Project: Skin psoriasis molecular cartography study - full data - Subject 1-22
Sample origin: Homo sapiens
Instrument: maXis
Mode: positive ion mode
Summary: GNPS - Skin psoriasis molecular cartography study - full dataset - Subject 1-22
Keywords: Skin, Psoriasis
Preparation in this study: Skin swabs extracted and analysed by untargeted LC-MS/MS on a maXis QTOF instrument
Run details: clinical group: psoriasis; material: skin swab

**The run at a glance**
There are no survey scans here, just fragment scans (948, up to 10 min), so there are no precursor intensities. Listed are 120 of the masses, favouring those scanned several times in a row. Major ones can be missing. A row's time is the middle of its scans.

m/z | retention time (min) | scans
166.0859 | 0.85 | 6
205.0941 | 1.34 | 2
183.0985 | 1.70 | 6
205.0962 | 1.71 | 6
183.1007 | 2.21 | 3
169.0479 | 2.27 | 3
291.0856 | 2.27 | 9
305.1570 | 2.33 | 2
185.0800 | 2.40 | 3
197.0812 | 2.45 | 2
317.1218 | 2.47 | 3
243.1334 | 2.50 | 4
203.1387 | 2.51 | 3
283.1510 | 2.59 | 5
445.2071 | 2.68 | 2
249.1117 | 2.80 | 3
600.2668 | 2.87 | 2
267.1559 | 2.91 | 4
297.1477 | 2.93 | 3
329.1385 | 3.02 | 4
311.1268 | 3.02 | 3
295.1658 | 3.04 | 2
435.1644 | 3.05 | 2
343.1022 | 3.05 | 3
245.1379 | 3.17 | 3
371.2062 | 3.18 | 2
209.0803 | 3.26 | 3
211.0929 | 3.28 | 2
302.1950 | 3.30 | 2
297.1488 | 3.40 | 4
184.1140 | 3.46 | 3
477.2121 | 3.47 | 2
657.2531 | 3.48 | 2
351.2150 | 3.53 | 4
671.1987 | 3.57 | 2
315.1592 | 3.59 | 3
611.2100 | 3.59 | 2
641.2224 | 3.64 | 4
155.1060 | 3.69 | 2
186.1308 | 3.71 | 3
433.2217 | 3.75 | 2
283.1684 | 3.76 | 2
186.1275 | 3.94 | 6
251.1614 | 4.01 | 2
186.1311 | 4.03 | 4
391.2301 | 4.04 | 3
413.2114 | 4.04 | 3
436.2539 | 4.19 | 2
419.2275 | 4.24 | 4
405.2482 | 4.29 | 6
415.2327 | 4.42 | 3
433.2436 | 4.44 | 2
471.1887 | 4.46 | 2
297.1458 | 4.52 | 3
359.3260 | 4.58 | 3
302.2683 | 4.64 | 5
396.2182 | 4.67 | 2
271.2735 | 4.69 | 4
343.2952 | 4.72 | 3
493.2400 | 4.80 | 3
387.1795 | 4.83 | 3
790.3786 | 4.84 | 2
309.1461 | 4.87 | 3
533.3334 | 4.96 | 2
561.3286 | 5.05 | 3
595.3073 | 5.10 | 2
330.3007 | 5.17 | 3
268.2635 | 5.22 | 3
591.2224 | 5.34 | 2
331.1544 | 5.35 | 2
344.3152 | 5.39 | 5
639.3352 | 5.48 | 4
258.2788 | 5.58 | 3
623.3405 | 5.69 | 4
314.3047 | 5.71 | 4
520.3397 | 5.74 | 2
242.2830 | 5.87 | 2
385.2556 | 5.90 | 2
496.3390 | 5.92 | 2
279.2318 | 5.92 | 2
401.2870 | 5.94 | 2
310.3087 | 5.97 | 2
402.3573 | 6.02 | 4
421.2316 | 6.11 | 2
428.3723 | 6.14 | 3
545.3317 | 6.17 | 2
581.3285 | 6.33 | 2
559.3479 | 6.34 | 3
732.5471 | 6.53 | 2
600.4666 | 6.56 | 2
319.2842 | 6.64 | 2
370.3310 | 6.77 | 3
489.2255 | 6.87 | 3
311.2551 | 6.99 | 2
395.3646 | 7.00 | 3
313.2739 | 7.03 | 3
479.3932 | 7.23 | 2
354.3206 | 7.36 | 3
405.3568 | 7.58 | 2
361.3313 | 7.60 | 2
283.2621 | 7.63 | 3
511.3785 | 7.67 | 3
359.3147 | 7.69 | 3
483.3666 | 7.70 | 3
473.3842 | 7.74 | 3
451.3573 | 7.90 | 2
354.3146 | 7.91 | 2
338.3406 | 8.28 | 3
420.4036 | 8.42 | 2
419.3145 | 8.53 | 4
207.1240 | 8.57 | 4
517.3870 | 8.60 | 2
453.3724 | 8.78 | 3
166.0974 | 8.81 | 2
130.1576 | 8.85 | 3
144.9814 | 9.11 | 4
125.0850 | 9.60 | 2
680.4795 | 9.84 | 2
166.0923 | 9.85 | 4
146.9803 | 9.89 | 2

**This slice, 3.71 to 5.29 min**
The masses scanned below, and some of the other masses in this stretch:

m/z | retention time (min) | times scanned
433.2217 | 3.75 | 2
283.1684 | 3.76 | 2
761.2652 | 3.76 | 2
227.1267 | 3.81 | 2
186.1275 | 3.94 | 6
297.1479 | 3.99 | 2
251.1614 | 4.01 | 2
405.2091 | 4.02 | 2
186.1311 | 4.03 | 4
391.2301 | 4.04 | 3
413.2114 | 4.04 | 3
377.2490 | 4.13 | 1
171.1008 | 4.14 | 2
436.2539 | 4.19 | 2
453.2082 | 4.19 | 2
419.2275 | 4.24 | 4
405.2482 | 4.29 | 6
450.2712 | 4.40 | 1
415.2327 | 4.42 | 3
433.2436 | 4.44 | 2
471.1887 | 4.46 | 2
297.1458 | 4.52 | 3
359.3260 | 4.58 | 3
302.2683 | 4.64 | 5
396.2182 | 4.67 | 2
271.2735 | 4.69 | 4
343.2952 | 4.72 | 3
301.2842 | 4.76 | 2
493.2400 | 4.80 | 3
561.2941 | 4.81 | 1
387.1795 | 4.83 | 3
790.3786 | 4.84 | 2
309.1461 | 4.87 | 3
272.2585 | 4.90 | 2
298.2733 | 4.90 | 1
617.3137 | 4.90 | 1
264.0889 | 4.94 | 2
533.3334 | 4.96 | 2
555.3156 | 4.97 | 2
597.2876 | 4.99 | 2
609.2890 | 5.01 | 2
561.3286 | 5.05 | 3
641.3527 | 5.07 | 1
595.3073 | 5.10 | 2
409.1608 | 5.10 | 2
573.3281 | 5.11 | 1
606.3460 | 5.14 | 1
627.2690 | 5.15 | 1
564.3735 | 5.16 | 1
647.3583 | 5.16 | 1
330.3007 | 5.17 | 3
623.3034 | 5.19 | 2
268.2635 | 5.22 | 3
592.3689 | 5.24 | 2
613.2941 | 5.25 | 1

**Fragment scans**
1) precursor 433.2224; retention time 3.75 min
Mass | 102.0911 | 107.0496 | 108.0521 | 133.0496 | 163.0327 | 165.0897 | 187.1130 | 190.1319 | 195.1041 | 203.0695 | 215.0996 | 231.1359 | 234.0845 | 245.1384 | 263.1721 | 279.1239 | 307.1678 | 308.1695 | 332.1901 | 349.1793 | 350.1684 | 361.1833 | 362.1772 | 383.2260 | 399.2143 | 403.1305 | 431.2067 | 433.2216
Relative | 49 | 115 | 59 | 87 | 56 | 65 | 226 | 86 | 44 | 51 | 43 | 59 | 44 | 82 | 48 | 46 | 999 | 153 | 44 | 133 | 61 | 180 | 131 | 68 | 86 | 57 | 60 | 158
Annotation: Ion C24H33O7+, likely [M+H]+ of C24H32O7; structure open. A better scan would help confirm this.
Chance of each structure for C24H32O7 [M+H]+: CCOC(=O)OC1(C(=O)CO)CCC2C3CCC4=CC(=O)C=CC4(C)C3C(O)CC21C, p=0.27; CCOC(=O)OCC(=O)C1(O)CCC2C3CCC4=CC(=O)C=CC4(C)C3C(O)CC21C, p=0.08; CCOC(=O)OC1(C(=O)OC)CCC2C3CCC4=CC(=O)C=CC4(C)C3C(O)CC21C, p=0.08; COCC(=O)OCC(=O)C1(O)CCC2C3CCC4=CC(=O)C=CC4(C)C3C(O)CC21C, p=0.04; something else, p=0.53
Peak assignments: 433.2216 C24H33O7+ (precursor); 349.1793 C23H25O3+; 307.1678 C21H23O2+; 279.1239 C15H19O5+; 245.1384 C12H21O5+; 231.1359 C15H19O2+; 203.0695 C12H11O3+; 165.0897 C10H13O2+; 133.0496 C5H9O4+; 107.0496 C7H7O+

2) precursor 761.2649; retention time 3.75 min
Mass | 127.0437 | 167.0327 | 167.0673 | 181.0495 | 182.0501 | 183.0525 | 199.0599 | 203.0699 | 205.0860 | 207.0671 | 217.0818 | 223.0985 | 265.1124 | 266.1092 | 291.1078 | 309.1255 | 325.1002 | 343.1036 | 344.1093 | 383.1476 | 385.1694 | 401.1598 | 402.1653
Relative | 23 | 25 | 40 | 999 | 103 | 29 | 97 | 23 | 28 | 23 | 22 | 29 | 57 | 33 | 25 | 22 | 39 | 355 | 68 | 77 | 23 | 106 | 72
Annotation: The ion is C37H45O17+.
Peak assignments: 401.1598 C22H25O7+; 383.1476 C22H23O6+; 343.1036 C15H19O9+; 199.0599 C9H11O5+; 181.0495 C9H9O4+

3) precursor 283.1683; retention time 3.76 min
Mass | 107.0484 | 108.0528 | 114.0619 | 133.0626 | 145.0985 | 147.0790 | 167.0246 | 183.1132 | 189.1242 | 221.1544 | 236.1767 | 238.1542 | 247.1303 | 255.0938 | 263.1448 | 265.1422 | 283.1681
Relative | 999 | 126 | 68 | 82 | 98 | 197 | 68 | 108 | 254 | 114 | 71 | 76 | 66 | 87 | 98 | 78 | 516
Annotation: Tentative composition C19H23O2+. A better scan would help confirm this.
Peak assignments: 283.1681 C19H23O2+ (precursor); 147.0790 C10H11O+; 107.0484 C7H7O+

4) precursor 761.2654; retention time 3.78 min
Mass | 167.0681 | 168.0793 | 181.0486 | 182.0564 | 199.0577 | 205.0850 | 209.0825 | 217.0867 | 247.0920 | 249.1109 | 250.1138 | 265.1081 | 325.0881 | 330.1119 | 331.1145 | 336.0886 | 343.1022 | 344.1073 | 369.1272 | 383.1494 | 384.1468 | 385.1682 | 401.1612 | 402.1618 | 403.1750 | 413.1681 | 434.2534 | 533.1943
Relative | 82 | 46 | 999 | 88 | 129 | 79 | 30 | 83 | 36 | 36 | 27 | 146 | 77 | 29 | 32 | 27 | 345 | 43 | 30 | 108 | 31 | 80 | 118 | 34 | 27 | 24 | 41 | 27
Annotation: Ion C37H45O17+, likely [M+H]+ of C37H44O17; structure open.
Chance of each structure for C37H44O17 [M+H]+: COc1cc(C(=O)OCC2OC(Oc3c(OC)cc(C4OCC5C(c6cc(OC)c(O)c(OC)c6)OCC45)cc3OC)C(O)C(O)C2O)cc(OC)c1O (in silico), p=0.21; something else, p=0.79
Peak assignments: 401.1612 C22H25O7+; 385.1682 C15H29O11+; 383.1494 C22H23O6+; 343.1022 C15H19O9+; 265.1081 C14H17O5+; 217.0867 C13H13O3+; 205.0850 C12H13O3+; 181.0486 C9H9O4+

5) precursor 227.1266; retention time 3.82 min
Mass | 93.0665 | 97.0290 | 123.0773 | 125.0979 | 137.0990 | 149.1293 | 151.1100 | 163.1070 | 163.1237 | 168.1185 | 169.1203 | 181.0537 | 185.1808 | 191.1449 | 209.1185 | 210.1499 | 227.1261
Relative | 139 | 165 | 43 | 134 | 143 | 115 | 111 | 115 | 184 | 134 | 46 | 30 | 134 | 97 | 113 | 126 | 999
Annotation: The ion is C12H19O4+. A better scan would help confirm this. Some main peaks are unassigned, so the spectrum may be mixed.

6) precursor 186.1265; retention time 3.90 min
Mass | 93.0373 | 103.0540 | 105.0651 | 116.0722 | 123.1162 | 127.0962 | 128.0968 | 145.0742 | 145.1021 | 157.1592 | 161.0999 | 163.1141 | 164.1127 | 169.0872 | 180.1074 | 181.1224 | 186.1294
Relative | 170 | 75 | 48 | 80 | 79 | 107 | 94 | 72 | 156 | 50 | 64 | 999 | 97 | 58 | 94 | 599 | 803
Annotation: By mass alone: 123.1162 C9H15+, 103.0540 C8H7+. No formula scored well. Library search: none.

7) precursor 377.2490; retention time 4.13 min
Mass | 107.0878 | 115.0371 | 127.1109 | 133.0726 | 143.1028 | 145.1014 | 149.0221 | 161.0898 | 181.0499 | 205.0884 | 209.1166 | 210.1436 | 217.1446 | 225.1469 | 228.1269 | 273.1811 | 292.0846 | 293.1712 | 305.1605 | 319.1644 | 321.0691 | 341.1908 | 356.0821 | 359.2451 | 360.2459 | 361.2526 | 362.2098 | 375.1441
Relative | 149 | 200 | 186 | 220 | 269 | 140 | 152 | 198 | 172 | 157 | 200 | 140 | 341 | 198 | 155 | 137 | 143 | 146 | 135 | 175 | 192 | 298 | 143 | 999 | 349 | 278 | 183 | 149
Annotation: By mass alone: 145.1014 C11H13+. No formula scored well. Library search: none.

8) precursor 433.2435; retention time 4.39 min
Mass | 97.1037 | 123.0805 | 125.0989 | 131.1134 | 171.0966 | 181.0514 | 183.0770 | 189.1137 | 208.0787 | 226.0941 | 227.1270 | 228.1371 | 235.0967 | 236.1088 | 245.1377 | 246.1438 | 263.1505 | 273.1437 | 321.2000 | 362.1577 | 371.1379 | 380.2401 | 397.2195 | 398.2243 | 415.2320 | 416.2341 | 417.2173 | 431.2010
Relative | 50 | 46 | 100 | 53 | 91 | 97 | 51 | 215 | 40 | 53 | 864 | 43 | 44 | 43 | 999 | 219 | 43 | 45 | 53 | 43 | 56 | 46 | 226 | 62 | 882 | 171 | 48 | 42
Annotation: Tentative composition C21H37O9+.
Peak assignments: 415.2320 C21H35O8+ (H2O lost); 397.2195 C21H33O7+ (2 H2O lost); 263.1505 C12H23O6+; 245.1377 C12H21O5+; 235.0967 C13H15O4+; 227.1270 C12H19O4+; 123.0805 C8H11O+

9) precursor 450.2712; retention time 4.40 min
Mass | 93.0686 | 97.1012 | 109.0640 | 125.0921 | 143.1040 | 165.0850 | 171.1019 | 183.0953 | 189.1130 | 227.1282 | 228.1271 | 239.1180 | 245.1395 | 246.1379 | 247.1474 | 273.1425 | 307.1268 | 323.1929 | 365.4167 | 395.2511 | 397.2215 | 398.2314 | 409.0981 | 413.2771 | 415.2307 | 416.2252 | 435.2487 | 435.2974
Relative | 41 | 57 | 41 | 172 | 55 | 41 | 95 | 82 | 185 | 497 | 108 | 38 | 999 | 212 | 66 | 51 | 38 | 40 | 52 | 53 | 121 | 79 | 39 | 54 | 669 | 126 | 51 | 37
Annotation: Tentative composition C21H40NO9+.
Peak assignments: 416.2252 C20H34NO8+; 415.2307 C21H35O8+ (H2O + NH3 lost); 397.2215 C21H33O7+ (2 H2O + NH3 lost); 247.1474 C19H19+; 246.1379 C19H18+•; 245.1395 C12H21O5+; 227.1282 C12H19O4+; 189.1130 C9H17O4+; 171.1019 C9H15O3+; 109.0640 C7H9O+; 97.1012 C7H13+; 93.0686 C7H9+

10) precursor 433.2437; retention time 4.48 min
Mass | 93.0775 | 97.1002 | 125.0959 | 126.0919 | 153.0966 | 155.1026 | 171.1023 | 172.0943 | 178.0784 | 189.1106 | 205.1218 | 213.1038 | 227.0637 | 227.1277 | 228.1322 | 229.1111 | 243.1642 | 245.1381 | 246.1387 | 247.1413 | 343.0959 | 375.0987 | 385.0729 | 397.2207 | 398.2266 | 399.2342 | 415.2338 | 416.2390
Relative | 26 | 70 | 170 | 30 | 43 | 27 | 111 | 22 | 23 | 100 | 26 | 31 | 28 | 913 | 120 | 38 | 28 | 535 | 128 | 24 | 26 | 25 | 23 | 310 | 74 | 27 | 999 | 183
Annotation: Tentative composition C21H37O9+.
Peak assignments: 415.2338 C21H35O8+ (H2O lost); 397.2207 C21H33O7+ (2 H2O lost); 245.1381 C12H21O5+; 227.1277 C12H19O4+; 189.1106 C9H17O4+; 171.1023 C9H15O3+; 125.0959 C8H13O+; 97.1002 C7H13+

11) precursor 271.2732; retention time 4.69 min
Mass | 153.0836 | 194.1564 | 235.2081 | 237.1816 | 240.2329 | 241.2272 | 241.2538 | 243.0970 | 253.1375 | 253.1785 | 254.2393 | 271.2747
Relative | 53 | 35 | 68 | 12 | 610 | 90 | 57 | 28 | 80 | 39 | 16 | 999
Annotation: Ion C16H35N2O+, likely [M+H]+ of C16H34N2O; structure open.
Chance of each structure for C16H34N2O [M+H]+: N-[3-(methylamino)propyl]dodecanamide, CCCCCCCCCCCC(=O)NCCCNC, p=0.12; N-(3-aminopropyl)-N-methyldodecanamide, CCCCCCCCCCCC(=O)N(C)CCCN, p=0.08; something else, p=0.80
Peak assignments: 271.2747 C16H35N2O+ (precursor); 241.2272 C14H29N2O+ (C2H6 lost); 240.2329 C15H30NO+ (CH5N lost)

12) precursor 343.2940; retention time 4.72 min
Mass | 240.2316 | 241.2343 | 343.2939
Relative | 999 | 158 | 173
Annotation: The ion is C19H39N2O3+. Likely class: Carboxylic acids and derivatives.
Peak assignments: 343.2939 C19H39N2O3+ (precursor); 240.2316 C15H30NO+

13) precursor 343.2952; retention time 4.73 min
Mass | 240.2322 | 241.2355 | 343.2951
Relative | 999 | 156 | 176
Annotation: The ion is C19H39N2O3+. Likely class: Carboxylic acids and derivatives.
Peak assignments: 343.2951 C19H39N2O3+ (precursor); 240.2322 C15H30NO+

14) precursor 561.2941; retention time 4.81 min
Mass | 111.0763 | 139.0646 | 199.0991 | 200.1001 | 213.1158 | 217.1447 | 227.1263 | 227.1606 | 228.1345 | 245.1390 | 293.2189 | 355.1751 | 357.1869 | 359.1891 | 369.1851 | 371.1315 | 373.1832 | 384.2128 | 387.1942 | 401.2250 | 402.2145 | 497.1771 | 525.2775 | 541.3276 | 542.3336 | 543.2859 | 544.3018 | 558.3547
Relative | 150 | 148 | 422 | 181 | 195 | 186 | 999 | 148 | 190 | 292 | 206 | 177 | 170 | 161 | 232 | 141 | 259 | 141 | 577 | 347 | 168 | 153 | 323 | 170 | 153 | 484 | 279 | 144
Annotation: Losses from the precursor: H2O to 543.2859. No formula scored well. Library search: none.

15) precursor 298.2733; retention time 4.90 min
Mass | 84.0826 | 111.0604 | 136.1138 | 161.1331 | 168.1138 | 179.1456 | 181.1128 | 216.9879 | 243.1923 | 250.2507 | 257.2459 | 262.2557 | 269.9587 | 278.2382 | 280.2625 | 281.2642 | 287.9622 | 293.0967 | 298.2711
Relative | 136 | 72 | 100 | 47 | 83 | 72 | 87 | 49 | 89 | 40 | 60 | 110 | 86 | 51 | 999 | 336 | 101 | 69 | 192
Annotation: Ion C18H36NO2+, likely [M+H]+ of C18H35NO2; structure open.
Peak assignments: 298.2711 C18H36NO2+ (precursor); 280.2625 C18H34NO+ (H2O lost); 257.2459 C16H33O2+ (C2H3N lost); 161.1331 C12H17+

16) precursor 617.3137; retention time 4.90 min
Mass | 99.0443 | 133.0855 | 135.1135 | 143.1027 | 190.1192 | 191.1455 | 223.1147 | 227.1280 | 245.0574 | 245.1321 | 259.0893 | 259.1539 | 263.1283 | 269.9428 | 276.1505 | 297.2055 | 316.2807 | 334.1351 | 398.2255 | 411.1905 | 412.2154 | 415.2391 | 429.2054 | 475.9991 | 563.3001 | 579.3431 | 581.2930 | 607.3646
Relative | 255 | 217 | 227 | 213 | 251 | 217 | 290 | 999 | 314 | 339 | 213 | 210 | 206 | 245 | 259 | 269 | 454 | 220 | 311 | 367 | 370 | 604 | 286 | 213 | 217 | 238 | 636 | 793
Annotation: Losses from the precursor: 2 H2O to 581.2930. No formula scored well. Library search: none.

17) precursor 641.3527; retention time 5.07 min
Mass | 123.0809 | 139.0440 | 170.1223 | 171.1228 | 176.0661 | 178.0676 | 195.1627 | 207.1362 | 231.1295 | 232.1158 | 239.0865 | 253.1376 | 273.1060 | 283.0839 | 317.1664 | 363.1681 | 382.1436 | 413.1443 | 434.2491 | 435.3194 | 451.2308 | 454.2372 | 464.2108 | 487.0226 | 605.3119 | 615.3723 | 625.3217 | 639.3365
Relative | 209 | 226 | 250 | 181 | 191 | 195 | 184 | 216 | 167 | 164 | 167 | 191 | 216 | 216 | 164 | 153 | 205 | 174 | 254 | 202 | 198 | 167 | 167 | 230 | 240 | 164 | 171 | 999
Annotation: By mass alone: 123.0809 C8H11O+. No formula scored well. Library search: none.

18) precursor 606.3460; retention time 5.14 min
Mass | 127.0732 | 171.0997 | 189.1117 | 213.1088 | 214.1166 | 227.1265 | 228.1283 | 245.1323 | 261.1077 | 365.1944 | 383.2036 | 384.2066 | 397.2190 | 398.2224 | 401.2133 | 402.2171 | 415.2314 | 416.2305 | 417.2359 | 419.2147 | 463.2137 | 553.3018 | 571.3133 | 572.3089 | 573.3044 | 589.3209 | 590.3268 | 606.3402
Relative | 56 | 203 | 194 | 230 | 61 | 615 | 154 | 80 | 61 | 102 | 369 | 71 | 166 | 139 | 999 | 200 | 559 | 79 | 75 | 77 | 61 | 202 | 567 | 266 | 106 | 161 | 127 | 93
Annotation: The ion is C29H52NO12+. Likely class: Glycerolipids.
Peak assignments: 606.3402 C29H52NO12+ (precursor); 590.3268 C29H50O12+•; 589.3209 C29H49O12+ (NH3 lost); 572.3089 C28H46NO11+; 571.3133 C29H47O11+ (H2O + NH3 lost); 553.3018 C29H45O10+ (2 H2O + NH3 lost); 463.2137 C21H35O11+; 415.2314 C21H35O8+; 401.2133 C20H33O8+; 397.2190 C21H33O7+; 383.2036 C20H31O7+; 245.1323 C19H17+; 227.1265 C12H19O4+; 189.1117 C9H17O4+

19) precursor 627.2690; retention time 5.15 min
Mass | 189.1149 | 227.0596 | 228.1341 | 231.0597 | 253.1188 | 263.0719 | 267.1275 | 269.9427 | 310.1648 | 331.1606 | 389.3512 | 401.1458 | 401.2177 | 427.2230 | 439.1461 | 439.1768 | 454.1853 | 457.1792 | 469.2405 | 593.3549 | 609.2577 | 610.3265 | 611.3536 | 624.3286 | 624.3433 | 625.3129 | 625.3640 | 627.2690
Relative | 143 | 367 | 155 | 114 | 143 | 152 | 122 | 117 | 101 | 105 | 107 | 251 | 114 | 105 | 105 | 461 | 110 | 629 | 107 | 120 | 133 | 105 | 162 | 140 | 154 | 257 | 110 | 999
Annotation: Tentative composition C36H39N2O8+. This ion alone may not settle the call.
Peak assignments: 627.2690 C36H39N2O8+ (precursor); 609.2577 C36H37N2O7+ (H2O lost); 469.2405 C34H31NO+•; 454.1853 C25H28NO7+; 439.1461 C23H23N2O7+; 331.1606 C15H25NO7+•; 310.1648 C16H24NO5+; 253.1188 C12H17N2O4+; 231.0597 C8H11N2O6+; 189.1149 C12H15NO+•

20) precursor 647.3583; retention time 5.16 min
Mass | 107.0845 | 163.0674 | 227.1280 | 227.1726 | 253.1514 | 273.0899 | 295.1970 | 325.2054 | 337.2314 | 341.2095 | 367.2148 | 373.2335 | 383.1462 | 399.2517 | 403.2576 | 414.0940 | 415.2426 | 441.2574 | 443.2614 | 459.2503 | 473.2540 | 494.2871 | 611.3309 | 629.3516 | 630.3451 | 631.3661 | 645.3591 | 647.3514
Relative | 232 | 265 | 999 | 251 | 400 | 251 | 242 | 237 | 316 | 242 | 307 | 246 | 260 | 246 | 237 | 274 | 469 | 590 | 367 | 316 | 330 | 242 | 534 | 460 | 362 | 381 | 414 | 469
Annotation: Ion C38H44FN8O+; neutral C38H43FN8O, RDBE 21; structure open.
Peak assignments: 629.3516 C38H42FN8+ (H2O lost); 611.3309 C38H41N7O+•; 473.2540 C26H30FN8+; 443.2614 C28H32FN4+; 403.2576 C24H31N6+; 383.1462 C21H17N7O+•; 373.2335 C27H30F+; 341.2095 C18H25N6O+; 337.2314 C24H30F+; 325.2054 C21H26FN2+; 295.1970 C12H23N8O+; 253.1514 C9H17N8O+; 227.1280 C13H15N4+; 163.0674 C9H8FN2+; 107.0845 C8H11+

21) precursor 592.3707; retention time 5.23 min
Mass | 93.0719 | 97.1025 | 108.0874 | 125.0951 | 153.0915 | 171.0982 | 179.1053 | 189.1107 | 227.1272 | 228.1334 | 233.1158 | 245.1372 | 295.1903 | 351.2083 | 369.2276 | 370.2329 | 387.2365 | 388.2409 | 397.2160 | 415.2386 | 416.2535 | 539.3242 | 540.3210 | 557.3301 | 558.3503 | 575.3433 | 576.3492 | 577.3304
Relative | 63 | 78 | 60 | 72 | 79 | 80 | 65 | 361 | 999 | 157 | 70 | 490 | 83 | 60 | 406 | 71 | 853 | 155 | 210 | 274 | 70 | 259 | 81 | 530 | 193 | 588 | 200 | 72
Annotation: The ion is C29H54NO11+.
Peak assignments: 575.3433 C29H51O11+ (NH3 lost); 557.3301 C29H49O10+ (H2O + NH3 lost); 539.3242 C29H47O9+ (2 H2O + NH3 lost); 387.2365 C20H35O7+; 369.2276 C20H33O6+; 295.1903 C17H27O4+; 245.1372 C12H21O5+; 233.1158 C14H17O3+; 227.1272 C12H19O4+; 189.1107 C9H17O4+; 179.1053 C11H15O2+; 153.0915 C9H13O2+; 125.0951 C8H13O+

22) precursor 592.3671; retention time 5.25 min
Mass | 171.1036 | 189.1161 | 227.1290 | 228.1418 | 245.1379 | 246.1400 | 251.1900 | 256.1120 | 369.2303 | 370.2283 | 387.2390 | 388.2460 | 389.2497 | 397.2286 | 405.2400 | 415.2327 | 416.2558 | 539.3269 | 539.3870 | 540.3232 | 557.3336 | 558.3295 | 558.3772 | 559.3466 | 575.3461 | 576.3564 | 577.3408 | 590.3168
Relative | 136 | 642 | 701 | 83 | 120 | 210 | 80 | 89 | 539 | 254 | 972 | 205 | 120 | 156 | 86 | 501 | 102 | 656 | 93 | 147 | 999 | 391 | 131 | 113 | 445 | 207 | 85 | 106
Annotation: The ion is C29H54NO11+.
Peak assignments: 558.3295 C28H48NO10+; 557.3336 C29H49O10+ (H2O + NH3 lost); 415.2327 C21H35O8+; 389.2497 C20H37O7+; 387.2390 C20H35O7+; 256.1120 C19H14N+; 246.1400 C19H18+•; 245.1379 C12H21O5+; 227.1290 C12H19O4+; 171.1036 C12H13N+•

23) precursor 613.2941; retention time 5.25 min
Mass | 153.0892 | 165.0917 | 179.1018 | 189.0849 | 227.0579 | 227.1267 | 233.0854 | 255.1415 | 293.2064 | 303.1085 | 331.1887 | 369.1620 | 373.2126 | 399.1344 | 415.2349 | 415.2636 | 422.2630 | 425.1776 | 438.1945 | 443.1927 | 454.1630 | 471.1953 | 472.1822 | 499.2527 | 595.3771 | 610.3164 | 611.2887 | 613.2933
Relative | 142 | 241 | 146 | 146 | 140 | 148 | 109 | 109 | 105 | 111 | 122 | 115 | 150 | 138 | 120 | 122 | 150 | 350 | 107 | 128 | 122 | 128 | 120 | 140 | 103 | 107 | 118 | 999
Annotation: Tentative composition C29H50KO11+. This ion alone may not settle the call.

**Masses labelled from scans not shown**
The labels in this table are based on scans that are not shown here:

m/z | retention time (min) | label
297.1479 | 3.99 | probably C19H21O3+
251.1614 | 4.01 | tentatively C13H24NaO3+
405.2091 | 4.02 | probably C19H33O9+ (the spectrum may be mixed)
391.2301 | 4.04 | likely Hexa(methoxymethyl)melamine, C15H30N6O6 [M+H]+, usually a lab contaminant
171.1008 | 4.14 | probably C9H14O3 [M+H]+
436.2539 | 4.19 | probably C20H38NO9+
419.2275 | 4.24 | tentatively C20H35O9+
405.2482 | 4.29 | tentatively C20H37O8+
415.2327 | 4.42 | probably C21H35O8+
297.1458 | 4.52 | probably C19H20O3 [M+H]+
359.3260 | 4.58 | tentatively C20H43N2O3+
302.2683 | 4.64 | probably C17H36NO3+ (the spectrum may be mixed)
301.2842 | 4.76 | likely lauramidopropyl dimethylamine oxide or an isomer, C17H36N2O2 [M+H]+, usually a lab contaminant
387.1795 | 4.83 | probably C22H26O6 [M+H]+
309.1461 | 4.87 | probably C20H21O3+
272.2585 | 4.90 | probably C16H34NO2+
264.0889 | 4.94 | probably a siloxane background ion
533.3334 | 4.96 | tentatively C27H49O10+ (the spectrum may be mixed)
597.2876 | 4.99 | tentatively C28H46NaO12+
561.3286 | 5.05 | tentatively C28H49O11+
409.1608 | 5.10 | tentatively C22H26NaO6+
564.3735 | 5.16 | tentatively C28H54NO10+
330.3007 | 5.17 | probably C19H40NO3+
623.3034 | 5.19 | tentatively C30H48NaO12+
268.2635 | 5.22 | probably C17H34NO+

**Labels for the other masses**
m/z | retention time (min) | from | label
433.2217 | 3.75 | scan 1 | probably C24H32O7 [M+H]+
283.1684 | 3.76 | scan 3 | tentatively C19H23O2+
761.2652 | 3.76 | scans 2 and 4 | probably C37H44O17 [M+H]+
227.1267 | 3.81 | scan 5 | probably C12H19O4+ (the spectrum may be mixed)
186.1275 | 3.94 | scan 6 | unlabelled
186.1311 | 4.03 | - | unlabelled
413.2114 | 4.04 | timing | probably [M+Na]+ of the molecule that gives 391.2301 (likely Hexa(methoxymethyl)melamine), usually a lab contaminant
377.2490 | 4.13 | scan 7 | unlabelled
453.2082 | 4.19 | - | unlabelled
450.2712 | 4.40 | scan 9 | tentatively C21H40NO9+
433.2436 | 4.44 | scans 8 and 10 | tentatively C21H37O9+
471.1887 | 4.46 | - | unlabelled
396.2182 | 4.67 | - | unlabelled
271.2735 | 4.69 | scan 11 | probably C16H34N2O [M+H]+
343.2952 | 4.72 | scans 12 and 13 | C19H39N2O3+
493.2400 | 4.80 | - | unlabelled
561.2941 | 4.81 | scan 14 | unlabelled
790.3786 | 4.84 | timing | probably [2M+NH4]+ of the molecule that gives 387.1795 (C22H26O6)
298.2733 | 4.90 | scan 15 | probably C18H35NO2 [M+H]+
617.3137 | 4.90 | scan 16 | unlabelled
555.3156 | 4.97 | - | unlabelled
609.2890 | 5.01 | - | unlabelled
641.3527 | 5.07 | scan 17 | unlabelled
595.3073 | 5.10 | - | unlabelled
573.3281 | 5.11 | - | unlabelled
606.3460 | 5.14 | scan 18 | C29H52NO12+
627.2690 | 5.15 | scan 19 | tentatively C36H39N2O8+
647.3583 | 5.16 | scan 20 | C38H44FN8O+
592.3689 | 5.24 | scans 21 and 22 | C29H54NO11+
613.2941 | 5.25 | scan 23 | tentatively C29H50KO11+

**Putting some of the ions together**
- At 4.04 min, 2 masses probably come from one molecule, likely Hexa(methoxymethyl)melamine (C15H30N6O6), usually a lab contaminant: 391.2301 [M+H]+ and 413.2114 [M+Na]+.
- At 4.83 min, 2 masses probably come from one molecule, C22H26O6: 387.1795 [M+H]+ and 790.3786 [2M+NH4]+.